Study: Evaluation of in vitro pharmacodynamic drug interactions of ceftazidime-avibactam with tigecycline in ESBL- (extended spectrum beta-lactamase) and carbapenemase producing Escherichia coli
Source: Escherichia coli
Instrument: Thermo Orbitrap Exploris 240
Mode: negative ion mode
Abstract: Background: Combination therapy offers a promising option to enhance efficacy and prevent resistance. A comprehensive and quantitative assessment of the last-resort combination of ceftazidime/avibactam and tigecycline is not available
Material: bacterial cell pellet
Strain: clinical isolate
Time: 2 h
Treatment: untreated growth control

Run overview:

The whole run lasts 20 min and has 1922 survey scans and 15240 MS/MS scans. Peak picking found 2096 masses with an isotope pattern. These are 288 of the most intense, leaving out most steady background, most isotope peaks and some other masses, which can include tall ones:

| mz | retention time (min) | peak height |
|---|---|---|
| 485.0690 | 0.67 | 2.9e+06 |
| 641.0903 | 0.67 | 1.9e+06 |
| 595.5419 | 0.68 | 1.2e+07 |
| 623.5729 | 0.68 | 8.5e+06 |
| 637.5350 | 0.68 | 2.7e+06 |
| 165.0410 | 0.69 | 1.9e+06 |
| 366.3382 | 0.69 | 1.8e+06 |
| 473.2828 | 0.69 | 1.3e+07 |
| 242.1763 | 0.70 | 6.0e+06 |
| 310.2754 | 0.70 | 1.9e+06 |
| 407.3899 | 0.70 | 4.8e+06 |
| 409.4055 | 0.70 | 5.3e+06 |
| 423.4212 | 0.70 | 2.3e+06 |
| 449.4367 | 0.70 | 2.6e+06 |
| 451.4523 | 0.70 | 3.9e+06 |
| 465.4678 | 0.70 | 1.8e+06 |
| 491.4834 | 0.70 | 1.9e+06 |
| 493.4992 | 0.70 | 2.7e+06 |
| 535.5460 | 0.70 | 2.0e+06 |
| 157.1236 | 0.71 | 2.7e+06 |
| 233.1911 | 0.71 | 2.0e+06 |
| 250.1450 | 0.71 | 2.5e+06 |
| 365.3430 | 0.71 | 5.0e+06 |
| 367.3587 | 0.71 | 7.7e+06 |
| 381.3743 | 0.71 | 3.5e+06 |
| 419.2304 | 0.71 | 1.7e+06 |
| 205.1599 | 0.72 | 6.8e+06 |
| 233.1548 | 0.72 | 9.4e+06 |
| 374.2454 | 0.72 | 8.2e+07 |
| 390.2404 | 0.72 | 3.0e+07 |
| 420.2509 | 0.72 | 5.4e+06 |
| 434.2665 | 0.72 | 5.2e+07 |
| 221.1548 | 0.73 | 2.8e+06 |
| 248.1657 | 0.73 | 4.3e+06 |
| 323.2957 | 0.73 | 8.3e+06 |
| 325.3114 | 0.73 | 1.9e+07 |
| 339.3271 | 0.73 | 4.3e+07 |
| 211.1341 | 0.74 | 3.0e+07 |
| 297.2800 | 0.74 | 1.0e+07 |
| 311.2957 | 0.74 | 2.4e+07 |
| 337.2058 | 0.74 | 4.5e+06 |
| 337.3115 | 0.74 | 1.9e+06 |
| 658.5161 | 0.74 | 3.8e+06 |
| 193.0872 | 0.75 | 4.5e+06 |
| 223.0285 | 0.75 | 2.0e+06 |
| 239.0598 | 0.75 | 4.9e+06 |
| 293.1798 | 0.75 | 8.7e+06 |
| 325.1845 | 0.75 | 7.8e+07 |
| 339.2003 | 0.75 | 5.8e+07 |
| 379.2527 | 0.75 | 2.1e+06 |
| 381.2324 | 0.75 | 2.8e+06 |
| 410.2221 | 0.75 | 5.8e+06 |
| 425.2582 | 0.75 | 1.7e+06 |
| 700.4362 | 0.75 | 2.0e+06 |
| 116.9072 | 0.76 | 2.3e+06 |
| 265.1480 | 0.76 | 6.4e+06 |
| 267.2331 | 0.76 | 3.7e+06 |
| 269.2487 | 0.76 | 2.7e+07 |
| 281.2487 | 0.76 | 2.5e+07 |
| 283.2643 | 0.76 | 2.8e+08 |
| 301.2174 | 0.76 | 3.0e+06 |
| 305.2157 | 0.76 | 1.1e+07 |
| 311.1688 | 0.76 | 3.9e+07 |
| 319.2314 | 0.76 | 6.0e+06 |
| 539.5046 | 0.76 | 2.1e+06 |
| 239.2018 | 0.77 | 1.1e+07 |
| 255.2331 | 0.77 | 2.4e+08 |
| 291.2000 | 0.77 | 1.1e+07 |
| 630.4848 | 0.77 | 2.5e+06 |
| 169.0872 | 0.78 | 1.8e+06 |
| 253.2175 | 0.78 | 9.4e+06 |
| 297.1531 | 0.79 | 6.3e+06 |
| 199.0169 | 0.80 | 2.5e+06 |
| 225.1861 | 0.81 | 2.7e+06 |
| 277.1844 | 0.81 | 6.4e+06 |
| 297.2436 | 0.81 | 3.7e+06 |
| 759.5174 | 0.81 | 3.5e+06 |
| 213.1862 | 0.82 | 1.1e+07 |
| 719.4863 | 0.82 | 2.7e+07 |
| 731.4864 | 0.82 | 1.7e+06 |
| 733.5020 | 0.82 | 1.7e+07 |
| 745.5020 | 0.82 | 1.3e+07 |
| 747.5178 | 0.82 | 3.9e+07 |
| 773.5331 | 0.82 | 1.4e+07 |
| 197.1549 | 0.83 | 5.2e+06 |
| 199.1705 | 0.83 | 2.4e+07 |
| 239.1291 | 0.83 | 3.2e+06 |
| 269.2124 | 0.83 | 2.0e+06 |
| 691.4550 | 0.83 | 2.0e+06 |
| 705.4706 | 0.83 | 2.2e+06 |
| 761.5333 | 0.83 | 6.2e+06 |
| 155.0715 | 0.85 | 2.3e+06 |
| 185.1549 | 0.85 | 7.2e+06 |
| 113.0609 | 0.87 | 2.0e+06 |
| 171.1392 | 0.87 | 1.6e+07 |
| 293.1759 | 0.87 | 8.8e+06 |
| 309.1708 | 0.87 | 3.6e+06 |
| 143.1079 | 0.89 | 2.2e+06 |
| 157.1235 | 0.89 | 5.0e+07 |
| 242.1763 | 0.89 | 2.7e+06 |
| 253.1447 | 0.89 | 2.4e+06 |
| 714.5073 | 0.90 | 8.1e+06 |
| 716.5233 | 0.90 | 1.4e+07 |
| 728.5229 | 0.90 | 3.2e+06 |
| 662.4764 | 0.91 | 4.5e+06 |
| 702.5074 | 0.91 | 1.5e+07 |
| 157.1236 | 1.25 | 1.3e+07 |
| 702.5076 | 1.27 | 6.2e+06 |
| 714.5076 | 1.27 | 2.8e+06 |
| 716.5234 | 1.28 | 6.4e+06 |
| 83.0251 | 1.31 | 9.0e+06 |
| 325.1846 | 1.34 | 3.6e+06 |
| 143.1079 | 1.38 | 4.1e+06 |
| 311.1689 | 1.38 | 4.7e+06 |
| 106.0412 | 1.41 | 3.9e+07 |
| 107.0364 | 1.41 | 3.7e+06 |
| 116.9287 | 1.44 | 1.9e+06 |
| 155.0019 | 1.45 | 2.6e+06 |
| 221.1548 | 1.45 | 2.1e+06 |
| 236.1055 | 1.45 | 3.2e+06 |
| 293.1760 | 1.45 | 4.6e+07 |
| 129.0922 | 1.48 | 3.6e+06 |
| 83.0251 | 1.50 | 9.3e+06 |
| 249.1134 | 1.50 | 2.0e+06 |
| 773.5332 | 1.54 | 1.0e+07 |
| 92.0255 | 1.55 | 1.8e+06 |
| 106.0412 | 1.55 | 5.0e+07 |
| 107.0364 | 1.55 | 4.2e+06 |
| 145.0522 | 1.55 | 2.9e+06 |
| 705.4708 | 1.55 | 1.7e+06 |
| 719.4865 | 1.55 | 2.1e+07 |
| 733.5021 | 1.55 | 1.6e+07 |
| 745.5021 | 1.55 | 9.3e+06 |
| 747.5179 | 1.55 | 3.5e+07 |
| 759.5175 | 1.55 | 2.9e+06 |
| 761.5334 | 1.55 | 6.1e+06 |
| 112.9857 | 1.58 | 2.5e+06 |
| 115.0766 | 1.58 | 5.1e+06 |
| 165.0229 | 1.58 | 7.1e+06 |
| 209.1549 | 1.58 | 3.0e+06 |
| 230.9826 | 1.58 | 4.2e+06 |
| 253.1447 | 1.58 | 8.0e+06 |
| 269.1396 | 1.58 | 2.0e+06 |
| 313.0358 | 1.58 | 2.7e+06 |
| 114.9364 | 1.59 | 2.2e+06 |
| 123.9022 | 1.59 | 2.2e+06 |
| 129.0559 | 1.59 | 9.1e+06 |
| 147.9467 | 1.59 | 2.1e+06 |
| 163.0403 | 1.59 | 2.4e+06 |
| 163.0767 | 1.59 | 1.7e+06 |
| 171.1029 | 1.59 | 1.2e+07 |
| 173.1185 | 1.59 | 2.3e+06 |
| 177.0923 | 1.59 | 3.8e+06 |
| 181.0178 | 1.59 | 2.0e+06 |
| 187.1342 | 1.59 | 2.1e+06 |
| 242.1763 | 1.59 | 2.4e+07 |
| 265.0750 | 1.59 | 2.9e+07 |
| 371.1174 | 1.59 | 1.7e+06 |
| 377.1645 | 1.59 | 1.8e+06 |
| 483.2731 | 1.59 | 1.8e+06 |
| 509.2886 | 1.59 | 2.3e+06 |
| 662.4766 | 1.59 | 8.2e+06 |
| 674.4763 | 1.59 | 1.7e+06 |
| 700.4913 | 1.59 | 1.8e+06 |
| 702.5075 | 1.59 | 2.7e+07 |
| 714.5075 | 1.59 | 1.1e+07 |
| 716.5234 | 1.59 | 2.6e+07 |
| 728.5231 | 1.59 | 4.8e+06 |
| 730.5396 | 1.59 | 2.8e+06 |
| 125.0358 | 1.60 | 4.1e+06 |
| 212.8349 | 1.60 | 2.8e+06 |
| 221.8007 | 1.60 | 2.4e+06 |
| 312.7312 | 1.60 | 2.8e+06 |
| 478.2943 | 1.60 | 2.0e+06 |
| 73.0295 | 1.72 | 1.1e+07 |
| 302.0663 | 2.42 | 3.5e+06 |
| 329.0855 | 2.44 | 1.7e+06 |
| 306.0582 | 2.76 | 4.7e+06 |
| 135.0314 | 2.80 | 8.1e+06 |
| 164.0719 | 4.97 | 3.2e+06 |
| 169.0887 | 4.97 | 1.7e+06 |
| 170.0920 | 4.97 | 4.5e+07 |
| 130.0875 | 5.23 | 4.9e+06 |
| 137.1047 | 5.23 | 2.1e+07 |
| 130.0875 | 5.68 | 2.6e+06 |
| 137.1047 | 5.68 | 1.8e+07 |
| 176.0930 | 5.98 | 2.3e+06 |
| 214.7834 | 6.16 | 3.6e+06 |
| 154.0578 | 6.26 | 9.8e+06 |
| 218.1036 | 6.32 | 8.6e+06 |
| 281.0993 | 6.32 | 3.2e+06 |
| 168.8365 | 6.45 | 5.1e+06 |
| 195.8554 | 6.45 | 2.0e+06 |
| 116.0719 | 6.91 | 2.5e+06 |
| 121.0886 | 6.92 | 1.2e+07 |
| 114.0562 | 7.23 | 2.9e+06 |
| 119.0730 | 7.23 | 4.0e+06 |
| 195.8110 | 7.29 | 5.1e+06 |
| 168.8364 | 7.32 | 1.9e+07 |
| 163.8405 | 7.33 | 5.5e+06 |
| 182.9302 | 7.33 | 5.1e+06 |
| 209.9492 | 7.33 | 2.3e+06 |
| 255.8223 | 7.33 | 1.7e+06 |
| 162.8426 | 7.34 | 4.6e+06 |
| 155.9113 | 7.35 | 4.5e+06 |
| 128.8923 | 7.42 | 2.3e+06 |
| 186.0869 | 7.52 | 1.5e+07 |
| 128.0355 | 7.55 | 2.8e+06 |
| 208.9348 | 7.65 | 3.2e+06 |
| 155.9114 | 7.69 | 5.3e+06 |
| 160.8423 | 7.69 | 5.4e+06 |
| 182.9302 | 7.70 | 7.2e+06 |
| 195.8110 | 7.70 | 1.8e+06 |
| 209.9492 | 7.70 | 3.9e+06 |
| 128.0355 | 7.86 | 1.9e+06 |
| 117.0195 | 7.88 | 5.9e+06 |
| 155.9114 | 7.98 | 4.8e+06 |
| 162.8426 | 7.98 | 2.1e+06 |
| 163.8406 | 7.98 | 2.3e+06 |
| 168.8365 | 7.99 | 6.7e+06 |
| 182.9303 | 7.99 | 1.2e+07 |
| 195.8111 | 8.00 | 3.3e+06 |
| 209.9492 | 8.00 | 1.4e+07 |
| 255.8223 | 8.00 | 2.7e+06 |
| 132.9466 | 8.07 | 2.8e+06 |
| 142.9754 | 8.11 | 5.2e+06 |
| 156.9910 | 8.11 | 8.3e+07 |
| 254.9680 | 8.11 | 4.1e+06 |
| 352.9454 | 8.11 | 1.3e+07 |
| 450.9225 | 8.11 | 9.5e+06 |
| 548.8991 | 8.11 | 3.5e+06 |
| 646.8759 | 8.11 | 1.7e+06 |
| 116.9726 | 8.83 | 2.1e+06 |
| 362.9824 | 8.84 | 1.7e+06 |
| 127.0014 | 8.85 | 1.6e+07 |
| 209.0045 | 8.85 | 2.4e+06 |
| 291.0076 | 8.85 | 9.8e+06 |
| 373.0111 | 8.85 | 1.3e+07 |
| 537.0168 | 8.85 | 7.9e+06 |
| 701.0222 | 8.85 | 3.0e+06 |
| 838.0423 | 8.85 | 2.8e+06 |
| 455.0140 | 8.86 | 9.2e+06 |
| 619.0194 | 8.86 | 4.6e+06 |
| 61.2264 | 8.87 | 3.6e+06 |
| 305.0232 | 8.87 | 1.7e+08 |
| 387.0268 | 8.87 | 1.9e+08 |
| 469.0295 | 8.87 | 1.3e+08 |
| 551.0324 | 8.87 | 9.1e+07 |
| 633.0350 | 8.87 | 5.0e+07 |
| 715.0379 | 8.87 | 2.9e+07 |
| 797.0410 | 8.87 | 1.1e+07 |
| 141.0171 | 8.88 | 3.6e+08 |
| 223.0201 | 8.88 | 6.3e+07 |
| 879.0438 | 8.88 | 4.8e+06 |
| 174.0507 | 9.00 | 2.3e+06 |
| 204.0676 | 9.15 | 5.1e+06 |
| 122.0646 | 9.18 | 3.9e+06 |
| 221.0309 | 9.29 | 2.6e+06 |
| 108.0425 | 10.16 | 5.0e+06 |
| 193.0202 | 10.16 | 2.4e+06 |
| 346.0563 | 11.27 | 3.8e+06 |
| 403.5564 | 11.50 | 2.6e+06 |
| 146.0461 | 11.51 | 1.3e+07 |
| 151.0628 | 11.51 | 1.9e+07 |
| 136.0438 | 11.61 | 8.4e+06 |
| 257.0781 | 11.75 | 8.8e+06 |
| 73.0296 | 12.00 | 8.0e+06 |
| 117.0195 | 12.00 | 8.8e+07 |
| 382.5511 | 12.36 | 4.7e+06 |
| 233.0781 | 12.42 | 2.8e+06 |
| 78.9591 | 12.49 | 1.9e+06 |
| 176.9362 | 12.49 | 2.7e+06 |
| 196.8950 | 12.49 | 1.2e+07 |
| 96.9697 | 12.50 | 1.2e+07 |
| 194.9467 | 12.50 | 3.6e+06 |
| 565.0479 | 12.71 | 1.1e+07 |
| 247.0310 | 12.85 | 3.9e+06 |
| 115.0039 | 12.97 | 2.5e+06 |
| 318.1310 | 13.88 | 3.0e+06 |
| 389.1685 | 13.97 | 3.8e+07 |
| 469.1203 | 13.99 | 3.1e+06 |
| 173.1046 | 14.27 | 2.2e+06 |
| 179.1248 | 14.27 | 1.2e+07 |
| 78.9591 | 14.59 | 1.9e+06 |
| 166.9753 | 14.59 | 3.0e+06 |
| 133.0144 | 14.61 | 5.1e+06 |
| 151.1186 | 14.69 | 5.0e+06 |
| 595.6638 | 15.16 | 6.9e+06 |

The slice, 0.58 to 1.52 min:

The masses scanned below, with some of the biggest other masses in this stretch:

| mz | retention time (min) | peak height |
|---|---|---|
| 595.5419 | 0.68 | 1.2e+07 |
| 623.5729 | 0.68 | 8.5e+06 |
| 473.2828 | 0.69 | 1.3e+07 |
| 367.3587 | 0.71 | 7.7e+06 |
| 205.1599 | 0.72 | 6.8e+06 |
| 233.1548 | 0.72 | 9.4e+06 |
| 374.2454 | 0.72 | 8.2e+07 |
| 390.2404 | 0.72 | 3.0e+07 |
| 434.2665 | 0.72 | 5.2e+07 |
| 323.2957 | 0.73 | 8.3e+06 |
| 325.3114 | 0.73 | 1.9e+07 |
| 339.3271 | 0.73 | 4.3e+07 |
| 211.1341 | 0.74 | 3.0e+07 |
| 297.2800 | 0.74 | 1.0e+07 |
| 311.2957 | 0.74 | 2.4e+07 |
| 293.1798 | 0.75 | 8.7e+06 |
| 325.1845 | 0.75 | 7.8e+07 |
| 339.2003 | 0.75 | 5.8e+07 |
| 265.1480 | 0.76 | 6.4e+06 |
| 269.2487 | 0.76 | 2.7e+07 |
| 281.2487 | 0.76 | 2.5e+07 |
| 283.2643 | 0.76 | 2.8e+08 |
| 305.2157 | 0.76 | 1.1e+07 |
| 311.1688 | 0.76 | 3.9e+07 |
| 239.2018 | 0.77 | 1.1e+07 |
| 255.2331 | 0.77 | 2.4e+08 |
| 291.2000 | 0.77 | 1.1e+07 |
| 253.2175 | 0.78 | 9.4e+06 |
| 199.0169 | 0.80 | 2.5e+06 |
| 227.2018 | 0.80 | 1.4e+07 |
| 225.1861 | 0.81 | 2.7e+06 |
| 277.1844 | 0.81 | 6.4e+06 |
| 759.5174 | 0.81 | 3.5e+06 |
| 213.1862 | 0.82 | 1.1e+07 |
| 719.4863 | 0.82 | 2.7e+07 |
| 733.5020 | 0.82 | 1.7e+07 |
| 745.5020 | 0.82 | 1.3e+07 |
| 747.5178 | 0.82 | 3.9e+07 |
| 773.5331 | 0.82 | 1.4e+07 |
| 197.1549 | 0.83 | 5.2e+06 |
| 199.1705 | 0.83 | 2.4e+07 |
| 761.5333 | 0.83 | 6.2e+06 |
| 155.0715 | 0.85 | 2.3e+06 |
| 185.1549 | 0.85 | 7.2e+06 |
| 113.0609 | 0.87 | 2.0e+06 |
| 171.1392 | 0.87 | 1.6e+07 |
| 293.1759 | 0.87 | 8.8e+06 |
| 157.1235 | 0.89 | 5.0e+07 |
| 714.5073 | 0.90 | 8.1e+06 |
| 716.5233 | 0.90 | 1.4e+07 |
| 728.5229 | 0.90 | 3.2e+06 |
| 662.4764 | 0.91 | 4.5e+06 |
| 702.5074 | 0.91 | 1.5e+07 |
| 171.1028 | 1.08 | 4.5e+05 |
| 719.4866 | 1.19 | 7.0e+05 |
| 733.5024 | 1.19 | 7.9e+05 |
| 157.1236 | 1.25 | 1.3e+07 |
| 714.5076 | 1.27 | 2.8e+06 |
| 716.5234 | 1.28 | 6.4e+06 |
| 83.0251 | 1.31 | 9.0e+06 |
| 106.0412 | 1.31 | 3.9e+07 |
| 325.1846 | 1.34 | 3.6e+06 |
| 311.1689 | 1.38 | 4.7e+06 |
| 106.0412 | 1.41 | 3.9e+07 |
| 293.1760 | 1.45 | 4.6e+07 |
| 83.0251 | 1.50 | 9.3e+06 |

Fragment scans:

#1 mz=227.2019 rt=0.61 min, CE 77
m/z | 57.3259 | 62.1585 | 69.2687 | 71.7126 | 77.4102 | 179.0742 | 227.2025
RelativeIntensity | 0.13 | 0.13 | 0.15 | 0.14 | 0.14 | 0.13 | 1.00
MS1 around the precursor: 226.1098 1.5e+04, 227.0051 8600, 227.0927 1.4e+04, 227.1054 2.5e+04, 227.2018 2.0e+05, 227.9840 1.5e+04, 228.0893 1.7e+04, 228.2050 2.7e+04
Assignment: Composition C14H27O2-; not identified further. A better scan would help confirm this.

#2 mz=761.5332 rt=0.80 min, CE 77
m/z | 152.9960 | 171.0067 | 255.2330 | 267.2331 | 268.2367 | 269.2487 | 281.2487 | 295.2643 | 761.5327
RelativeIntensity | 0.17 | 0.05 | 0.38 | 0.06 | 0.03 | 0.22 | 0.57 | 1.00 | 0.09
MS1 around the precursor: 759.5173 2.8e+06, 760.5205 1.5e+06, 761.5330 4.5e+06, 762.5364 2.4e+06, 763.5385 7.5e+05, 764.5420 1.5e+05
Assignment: Lipid: PG 35:1 (C41H79O10P, [M-H]-).
Peaks:
  761.5327: C41H78O10P- precursor
  295.2643: C19H35O2-
  281.2487: C18H33O2-
  269.2487: C17H33O2-
  267.2331: C17H31O2-
  255.2330: C16H31O2-
  171.0067: C3H8O6P-
  152.9960: C3H6O5P-

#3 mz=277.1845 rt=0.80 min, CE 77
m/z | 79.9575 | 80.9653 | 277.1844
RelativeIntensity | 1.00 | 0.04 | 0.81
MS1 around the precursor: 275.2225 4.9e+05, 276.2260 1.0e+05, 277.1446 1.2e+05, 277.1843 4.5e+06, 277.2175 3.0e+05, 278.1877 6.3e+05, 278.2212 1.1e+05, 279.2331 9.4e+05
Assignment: C14H29O3S-; most likely C14H30O3S as [M-H]-. No structure assigned. Class: Organic sulfonic acids and derivatives.
Chance of each structure for C14H30O3S [M-H]-:
  tetradecane-1-sulfonic acid, CCCCCCCCCCCCCCS(=O)(=O)O (0.46)
  tetradecane-6-sulfonic acid, CCCCCCCCC(CCCCC)S(=O)(=O)O (0.03)
  tetradecane-5-sulfonic acid, CCCCCCCCCC(CCCC)S(=O)(=O)O (0.03)
  something else (0.48)

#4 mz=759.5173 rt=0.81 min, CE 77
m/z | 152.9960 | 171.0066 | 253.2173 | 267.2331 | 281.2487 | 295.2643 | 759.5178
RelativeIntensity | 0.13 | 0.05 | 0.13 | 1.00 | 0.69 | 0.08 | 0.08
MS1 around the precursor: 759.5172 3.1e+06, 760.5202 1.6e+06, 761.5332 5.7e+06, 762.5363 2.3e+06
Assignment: PG 17:1_18:1, C41H77O10P, [M-H]-; phosphatidylglycerol (or its isomer BMP) by its class-specific fragments. Double-bond positions are not determined.
Peaks:
  759.5178: C41H76O10P- precursor
  295.2643: C19H35O2-
  281.2487: C18H33O2-
  267.2331: C17H31O2-
  253.2173: C16H29O2-
  171.0066: C3H8O6P-
  152.9960: C3H6O5P-

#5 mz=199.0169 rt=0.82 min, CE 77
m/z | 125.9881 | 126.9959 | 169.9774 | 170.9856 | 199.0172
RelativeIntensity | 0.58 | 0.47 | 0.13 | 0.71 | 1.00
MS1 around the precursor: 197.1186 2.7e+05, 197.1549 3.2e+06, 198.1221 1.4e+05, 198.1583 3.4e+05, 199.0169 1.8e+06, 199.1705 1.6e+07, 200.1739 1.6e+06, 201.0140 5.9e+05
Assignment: C9H8ClO3-; most likely C9H9ClO3 as [M-H]-. No structure assigned. Class: Benzene and substituted derivatives.
Peaks:
  199.0172: C9H8ClO3- precursor
  170.9856: C7H4ClO3-
  169.9774: C7H3ClO3-•
  126.9959: C6H4ClO-
  125.9881: C6H3ClO-•

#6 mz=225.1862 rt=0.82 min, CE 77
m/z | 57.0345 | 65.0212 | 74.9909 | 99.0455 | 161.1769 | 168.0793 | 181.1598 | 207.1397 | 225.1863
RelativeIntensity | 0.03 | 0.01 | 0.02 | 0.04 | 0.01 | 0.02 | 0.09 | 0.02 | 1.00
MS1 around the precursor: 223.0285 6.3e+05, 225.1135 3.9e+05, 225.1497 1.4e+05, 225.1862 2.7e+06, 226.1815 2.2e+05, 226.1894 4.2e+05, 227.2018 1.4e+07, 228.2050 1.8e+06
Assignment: C14H25O2-; most likely C14H26O2 as [M-H]-. No structure assigned.
Chance of each structure for C14H26O2 [M-H]-:
  2-ethyl-5,9-dimethyldec-8-enoic acid, CCC(CCC(C)CCC=C(C)C)C(=O)O (0.10)
  CCCCCCCC(C)CC=C(C)C(=O)O (in silico) (0.03)
  something else (0.87)
Peaks:
  225.1863: C14H25O2- precursor
  181.1598: C12H21O-
  99.0455: C5H7O2-
  57.0345: C3H5O-

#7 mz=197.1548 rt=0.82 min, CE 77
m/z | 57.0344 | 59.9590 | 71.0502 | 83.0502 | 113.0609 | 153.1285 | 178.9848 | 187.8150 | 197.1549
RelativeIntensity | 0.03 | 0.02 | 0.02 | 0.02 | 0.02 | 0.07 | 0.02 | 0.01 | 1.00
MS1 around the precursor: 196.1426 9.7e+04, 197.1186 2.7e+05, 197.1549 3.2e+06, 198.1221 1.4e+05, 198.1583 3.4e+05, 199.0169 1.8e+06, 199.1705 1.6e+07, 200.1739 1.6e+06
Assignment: Composition C12H21O2-; not identified further.
Peaks:
  197.1549: C12H21O2- precursor
  153.1285: C10H17O-
  113.0609: C6H9O2-
  83.0502: C5H7O-
  71.0502: C4H7O-
  57.0344: C3H5O-

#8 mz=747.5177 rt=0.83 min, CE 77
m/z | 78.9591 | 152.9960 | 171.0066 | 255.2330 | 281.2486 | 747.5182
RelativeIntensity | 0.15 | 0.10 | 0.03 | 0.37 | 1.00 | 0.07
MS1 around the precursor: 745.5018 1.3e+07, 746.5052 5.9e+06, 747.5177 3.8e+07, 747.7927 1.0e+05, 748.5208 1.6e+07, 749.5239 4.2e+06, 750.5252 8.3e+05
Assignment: Level 3: PG 16:0_18:1 | C40H77O10P | [M-H]-.
Peaks:
  747.5182: C40H76O10P- precursor
  281.2486: C18H33O2-
  255.2330: C16H31O2-
  152.9960: C3H6O5P-
  78.9591: O3P-

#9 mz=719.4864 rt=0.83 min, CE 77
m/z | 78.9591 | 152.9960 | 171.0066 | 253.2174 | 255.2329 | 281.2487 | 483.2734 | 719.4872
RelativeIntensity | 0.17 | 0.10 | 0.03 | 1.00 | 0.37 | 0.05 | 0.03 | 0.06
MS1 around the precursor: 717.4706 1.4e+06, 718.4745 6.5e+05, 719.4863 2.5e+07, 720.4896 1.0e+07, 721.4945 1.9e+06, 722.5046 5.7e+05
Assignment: PG 16:0_16:1, C38H73O10P, [M-H]-; phosphatidylglycerol (or its isomer BMP) by its class-specific fragments. Double-bond positions are not determined.
Peaks:
  719.4872: C38H72O10P- precursor
  281.2487: C18H33O2-
  255.2329: C16H31O2-
  253.2174: C16H29O2-
  152.9960: C3H6O5P-
  78.9591: O3P-

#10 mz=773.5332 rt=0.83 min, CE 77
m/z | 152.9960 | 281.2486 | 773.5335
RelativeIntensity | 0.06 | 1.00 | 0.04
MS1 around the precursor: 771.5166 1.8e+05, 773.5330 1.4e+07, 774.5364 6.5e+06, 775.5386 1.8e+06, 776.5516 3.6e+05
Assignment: Fragments are those of a phosphatidylglycerol (or its isomer BMP). Mass fits PG 18:1_18:1, C42H79O10P, as [M-H]-. Double-bond positions are not determined.
Peaks:
  773.5335: C42H78O10P- precursor
  281.2486: C18H33O2-
  152.9960: C3H6O5P-

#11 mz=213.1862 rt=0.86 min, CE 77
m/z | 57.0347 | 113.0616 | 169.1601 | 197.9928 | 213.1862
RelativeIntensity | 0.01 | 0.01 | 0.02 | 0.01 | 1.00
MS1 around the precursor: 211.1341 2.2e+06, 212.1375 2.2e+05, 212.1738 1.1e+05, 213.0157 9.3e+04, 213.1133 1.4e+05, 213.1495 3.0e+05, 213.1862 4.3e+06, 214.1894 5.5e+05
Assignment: C13H25O2-; most likely C13H26O2 as [M-H]-. No structure assigned. Class: Fatty Acyls.
Peaks:
  213.1862: C13H25O2- precursor
  169.1601: C11H21O-
  113.0616: C6H9O2-
  57.0347: C3H5O-

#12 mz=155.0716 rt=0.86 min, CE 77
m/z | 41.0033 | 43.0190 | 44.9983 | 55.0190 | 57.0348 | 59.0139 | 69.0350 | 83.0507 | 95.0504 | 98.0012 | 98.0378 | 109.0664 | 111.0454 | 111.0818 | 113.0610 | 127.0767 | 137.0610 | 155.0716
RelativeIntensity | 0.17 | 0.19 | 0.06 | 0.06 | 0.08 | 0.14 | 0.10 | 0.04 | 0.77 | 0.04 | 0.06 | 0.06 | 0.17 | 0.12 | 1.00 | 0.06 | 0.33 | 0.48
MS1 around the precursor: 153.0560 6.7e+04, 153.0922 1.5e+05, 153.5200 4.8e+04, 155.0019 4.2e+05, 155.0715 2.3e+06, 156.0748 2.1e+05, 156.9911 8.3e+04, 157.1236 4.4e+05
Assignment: Composition C8H11O3-; not identified further.
Peaks:
  155.0716: C8H11O3- precursor
  137.0610: C8H9O2-
  127.0767: C7H11O2-
  113.0610: C6H9O2-
  111.0818: C7H11O-
  111.0454: C6H7O2-
  109.0664: C7H9O-
  95.0504: C6H7O-
  69.0350: C4H5O-
  59.0139: C2H3O2-
  57.0348: C3H5O-
  55.0190: C3H3O-
  44.9983: CHO2-
  43.0190: C2H3O-
  41.0033: C2HO-

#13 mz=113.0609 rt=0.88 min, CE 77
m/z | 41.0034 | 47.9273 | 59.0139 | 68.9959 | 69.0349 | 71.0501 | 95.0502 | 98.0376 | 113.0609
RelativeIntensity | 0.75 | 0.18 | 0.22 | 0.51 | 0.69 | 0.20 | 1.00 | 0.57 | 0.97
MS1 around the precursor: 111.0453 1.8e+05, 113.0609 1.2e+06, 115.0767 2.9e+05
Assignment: Elutes with scan 12, whose fragments include this mass, so it may be a piece formed before the scan. Going by this scan only: Composition C6H9O2-; not identified further. Class: Organooxygen compounds.
Peaks:
  113.0609: C6H9O2- precursor
  95.0502: C6H7O-
  71.0501: C4H7O-
  69.0349: C4H5O-
  59.0139: C2H3O2-
  41.0034: C2HO-

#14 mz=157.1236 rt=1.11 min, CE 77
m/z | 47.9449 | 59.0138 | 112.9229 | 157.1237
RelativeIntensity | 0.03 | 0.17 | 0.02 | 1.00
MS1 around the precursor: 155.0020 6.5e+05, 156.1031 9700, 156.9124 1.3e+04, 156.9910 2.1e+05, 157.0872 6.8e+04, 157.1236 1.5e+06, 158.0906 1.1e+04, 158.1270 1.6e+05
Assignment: C9H17O2-; most likely C9H18O2 as [M-H]-. No structure assigned.
Peaks:
  157.1237: C9H17O2- precursor
  59.0138: C2H3O2-

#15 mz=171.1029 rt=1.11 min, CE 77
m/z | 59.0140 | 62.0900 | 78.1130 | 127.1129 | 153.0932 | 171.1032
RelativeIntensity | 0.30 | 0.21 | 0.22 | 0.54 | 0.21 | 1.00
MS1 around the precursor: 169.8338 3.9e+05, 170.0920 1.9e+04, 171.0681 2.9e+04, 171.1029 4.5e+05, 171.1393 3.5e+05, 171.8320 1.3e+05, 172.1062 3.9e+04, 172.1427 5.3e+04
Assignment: Composition C9H15O3-; not identified further.
Peaks:
  171.1032: C9H15O3- precursor
  153.0932: C9H13O2-
  127.1129: C8H15O-
  59.0140: C2H3O2-

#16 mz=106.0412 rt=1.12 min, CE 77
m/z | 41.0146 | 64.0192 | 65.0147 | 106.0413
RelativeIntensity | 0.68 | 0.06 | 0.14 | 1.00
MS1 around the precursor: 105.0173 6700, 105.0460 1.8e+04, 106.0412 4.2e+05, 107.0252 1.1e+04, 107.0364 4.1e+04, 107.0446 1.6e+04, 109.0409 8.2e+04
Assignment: C5H4N3-; most likely C5H5N3 as [M-H]-. No structure assigned.
Chance of each structure for C5H5N3 [M-H]-:
  5-ethynyl-1H-imidazol-2-amine, C#Cc1cnc(N)[nH]1 (0.11)
  CC(CC#N)=NC#N (in silico) (0.04)
  something else (0.85)
Peaks:
  106.0413: C5H4N3- precursor
  65.0147: C3HN2-
  64.0192: C4H2N-

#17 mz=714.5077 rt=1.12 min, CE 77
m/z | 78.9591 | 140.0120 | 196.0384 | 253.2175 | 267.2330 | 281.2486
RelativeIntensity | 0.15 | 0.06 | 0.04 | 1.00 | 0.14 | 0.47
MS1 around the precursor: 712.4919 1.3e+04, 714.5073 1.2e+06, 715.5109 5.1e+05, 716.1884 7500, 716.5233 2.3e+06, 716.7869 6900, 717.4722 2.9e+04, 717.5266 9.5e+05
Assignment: [M-H]- of PE 16:1_18:1, C39H74NO8P (rule-based lipid annotation).
Peaks:
  281.2486: C18H33O2-
  267.2330: C17H31O2-
  253.2175: C16H29O2-
  140.0120: C2H7NO4P-
  78.9591: O3P-

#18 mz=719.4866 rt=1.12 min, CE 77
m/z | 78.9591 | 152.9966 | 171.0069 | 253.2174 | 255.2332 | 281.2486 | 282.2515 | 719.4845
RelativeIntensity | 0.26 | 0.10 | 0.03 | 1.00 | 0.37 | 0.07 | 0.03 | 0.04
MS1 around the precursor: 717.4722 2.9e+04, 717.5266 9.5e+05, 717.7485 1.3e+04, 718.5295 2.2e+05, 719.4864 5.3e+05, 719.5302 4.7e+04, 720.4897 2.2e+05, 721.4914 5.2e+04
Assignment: Fragments are those of a phosphatidylglycerol (or its isomer BMP). Mass fits PG 16:0_16:1, C38H73O10P, as [M-H]-.
Peaks:
  719.4845: C38H72O10P- precursor
  281.2486: C18H33O2-
  255.2332: C16H31O2-
  253.2174: C16H29O2-
  152.9966: C3H6O5P-
  78.9591: O3P-

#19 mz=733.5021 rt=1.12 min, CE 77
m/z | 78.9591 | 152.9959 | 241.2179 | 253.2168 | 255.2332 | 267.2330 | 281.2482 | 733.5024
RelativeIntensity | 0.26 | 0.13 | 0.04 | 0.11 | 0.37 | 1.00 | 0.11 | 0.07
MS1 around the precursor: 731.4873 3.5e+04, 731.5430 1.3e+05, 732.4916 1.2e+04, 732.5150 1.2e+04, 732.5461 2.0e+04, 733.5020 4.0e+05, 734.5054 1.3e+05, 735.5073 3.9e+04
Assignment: PG 16:0_17:1, C39H75O10P, [M-H]-; phosphatidylglycerol (or its isomer BMP) by its class-specific fragments. Double-bond positions are not determined.
Peaks:
  733.5024: C39H74O10P- precursor
  281.2482: C18H33O2-
  267.2330: C17H31O2-
  255.2332: C16H31O2-
  253.2168: C16H29O2-
  241.2179: C15H29O2-
  152.9959: C3H6O5P-
  78.9591: O3P-

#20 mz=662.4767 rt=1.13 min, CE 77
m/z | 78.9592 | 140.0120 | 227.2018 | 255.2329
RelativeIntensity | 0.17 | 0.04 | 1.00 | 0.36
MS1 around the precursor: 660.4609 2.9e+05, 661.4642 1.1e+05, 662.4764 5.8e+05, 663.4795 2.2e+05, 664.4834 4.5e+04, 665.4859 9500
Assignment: Fragments are those of a phosphatidylethanolamine. Mass fits PE 14:0_16:0, C35H70NO8P, as [M-H]-.
Peaks:
  255.2329: C16H31O2-
  227.2018: C14H27O2-
  140.0120: C2H7NO4P-
  78.9592: O3P-

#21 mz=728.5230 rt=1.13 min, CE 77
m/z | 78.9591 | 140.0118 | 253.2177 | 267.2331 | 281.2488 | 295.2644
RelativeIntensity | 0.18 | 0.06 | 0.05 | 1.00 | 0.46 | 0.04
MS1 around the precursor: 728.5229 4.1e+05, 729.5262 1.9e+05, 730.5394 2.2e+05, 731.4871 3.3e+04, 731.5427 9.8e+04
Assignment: [M-H]- of PE 17:1_18:1, C40H76NO8P (rule-based lipid annotation).
Peaks:
  281.2488: C18H33O2-
  267.2331: C17H31O2-
  253.2177: C16H29O2-
  140.0118: C2H7NO4P-
  78.9591: O3P-

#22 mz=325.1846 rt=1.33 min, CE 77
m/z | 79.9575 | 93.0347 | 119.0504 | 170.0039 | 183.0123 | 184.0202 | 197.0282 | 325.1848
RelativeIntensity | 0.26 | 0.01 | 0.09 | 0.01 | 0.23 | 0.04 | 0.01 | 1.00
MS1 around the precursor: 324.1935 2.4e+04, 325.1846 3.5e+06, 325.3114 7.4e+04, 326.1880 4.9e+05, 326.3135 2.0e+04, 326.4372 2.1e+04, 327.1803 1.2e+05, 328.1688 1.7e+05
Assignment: C18H29O3S-; most likely C18H30O3S as [M-H]-. No structure assigned. Class: Benzene and substituted derivatives.
Chance of each structure for C18H30O3S [M-H]-:
  4-dodecan-3-ylbenzenesulfonic acid, CCCCCCCCCC(CC)c1ccc(S(=O)(=O)O)cc1 (0.14)
  2-dodecan-3-ylbenzenesulfonic acid, CCCCCCCCCC(CC)c1ccccc1S(=O)(=O)O (0.05)
  4-dodecan-2-ylbenzenesulfonic acid, CCCCCCCCCCC(C)c1ccc(S(=O)(=O)O)cc1 (0.05)
  something else (0.76)
Peaks:
  325.1848: C18H29O3S- precursor
  197.0282: C9H9O3S-
  184.0202: C8H8O3S-•
  183.0123: C8H7O3S-
  119.0504: C8H7O-
  93.0347: C6H5O-

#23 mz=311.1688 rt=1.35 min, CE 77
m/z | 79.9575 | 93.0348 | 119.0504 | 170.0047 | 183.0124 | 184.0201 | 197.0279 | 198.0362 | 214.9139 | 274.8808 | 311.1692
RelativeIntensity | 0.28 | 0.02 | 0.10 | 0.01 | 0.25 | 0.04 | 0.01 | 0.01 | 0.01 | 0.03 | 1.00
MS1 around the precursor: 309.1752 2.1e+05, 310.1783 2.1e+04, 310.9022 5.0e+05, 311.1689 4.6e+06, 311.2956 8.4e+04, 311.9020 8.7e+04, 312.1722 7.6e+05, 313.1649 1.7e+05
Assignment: C17H27O3S-; most likely C17H28O3S as [M-H]-. No structure assigned. Class: Benzene and substituted derivatives.
Chance of each structure for C17H28O3S [M-H]-:
  4-undecan-3-ylbenzenesulfonic acid, CCCCCCCCC(CC)c1ccc(S(=O)(=O)O)cc1 (0.14)
  4-undecan-2-ylbenzenesulfonic acid, CCCCCCCCCC(C)c1ccc(S(=O)(=O)O)cc1 (0.08)
  something else (0.78)
Peaks:
  311.1692: C17H27O3S- precursor
  197.0279: C9H9O3S-
  184.0201: C8H8O3S-•
  183.0124: C8H7O3S-
  119.0504: C8H7O-
  93.0348: C6H5O-

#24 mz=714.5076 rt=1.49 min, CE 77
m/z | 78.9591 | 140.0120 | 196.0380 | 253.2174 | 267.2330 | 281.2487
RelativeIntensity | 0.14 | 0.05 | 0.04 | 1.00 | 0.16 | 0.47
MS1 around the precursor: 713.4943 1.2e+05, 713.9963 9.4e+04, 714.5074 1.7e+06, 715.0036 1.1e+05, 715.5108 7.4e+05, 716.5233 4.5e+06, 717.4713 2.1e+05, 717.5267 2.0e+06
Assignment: Fragments are those of a phosphatidylethanolamine. Mass fits PE 34:2, C39H74NO8P, as [M-H]-. Sum composition; the individual chains are not resolved.
Peaks:
  281.2487: C18H33O2-
  267.2330: C17H31O2-
  253.2174: C16H29O2-
  140.0120: C2H7NO4P-
  78.9591: O3P-

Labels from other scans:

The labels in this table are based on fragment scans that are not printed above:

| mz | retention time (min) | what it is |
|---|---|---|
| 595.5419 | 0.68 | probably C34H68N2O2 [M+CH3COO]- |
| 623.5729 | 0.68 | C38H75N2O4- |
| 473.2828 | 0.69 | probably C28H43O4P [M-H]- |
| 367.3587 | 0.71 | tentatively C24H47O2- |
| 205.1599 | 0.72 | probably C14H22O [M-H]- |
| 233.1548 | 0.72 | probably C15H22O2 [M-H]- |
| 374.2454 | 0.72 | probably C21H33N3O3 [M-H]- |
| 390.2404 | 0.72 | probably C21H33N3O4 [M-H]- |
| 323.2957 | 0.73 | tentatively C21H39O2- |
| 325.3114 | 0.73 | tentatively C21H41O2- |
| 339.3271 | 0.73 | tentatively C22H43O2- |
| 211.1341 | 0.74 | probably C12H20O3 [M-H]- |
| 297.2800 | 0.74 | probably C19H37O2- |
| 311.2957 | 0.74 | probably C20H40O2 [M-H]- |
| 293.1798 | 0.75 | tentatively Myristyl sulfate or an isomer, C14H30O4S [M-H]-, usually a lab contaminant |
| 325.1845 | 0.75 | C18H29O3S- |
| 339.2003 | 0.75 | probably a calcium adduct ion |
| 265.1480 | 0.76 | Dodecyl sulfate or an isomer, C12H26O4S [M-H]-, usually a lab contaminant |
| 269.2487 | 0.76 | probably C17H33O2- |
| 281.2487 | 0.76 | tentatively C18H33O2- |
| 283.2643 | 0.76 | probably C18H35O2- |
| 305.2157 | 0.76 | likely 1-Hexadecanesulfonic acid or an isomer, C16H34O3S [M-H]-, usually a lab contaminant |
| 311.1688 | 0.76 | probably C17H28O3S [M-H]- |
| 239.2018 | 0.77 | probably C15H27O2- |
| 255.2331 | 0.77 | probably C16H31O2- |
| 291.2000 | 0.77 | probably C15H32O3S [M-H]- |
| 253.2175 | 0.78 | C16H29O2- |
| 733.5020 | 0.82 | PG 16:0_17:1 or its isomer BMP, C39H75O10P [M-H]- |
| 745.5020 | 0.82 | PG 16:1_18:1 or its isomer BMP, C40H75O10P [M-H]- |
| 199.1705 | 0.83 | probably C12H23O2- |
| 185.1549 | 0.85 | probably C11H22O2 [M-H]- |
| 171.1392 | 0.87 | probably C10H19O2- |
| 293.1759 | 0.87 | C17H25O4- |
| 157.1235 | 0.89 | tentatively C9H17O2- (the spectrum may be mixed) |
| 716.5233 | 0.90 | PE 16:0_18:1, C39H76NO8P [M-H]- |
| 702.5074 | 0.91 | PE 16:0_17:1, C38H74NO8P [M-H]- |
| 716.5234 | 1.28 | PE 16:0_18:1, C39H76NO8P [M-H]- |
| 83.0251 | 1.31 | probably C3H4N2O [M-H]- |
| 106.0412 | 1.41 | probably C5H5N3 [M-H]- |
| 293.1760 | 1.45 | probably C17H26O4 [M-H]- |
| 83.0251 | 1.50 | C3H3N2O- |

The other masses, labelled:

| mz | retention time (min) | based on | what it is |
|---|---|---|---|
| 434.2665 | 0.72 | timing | probably [M+CH3COO]- of the molecule that gives 374.2454 (C21H33N3O3) |
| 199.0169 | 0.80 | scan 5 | probably C9H9ClO3 [M-H]- |
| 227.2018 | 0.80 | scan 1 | probably C14H27O2- |
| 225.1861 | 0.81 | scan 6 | probably C14H26O2 [M-H]- |
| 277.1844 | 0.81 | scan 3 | probably C14H30O3S [M-H]- |
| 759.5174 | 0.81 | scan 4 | PG 17:1_18:1 or its isomer BMP, C41H77O10P [M-H]- |
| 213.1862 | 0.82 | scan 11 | probably C13H26O2 [M-H]- |
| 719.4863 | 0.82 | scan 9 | PG 16:0_16:1 or its isomer BMP, C38H73O10P [M-H]- |
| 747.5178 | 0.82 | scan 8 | PG 16:0_18:1 or its isomer BMP, C40H77O10P [M-H]- |
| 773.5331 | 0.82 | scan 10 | PG 18:1_18:1 or its isomer BMP, C42H79O10P [M-H]- |
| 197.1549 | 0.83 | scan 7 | C12H21O2- |
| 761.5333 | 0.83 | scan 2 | PG 35:1 or its isomer BMP, C41H79O10P [M-H]- |
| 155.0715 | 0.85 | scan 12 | C8H11O3- |
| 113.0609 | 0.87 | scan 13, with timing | C6H9O2-, probably an in-source fragment of the molecule that gives 155.0715 (C8H11O3-) |
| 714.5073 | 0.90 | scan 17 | PE 16:1_18:1, C39H74NO8P [M-H]- |
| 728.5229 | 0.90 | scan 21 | PE 17:1_18:1, C40H76NO8P [M-H]- |
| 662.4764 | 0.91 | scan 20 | PE 14:0_16:0, C35H70NO8P [M-H]- |
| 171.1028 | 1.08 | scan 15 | C9H15O3- |
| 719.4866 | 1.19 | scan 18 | PG 16:0_16:1 or its isomer BMP, C38H73O10P [M-H]- |
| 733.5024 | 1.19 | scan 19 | PG 16:0_17:1 or its isomer BMP, C39H75O10P [M-H]- |
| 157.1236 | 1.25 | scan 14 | probably C9H18O2 [M-H]- |
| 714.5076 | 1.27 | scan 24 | PE 34:2, C39H74NO8P [M-H]- |
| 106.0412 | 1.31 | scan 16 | probably C5H5N3 [M-H]- |
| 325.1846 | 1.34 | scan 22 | probably C18H30O3S [M-H]- |
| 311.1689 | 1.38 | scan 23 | probably C17H28O3S [M-H]- |

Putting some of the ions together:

- At 0.72 min, 2 masses probably come from one molecule, C21H33N3O3: 374.2454 [M-H]- and 434.2665 [M+CH3COO]-.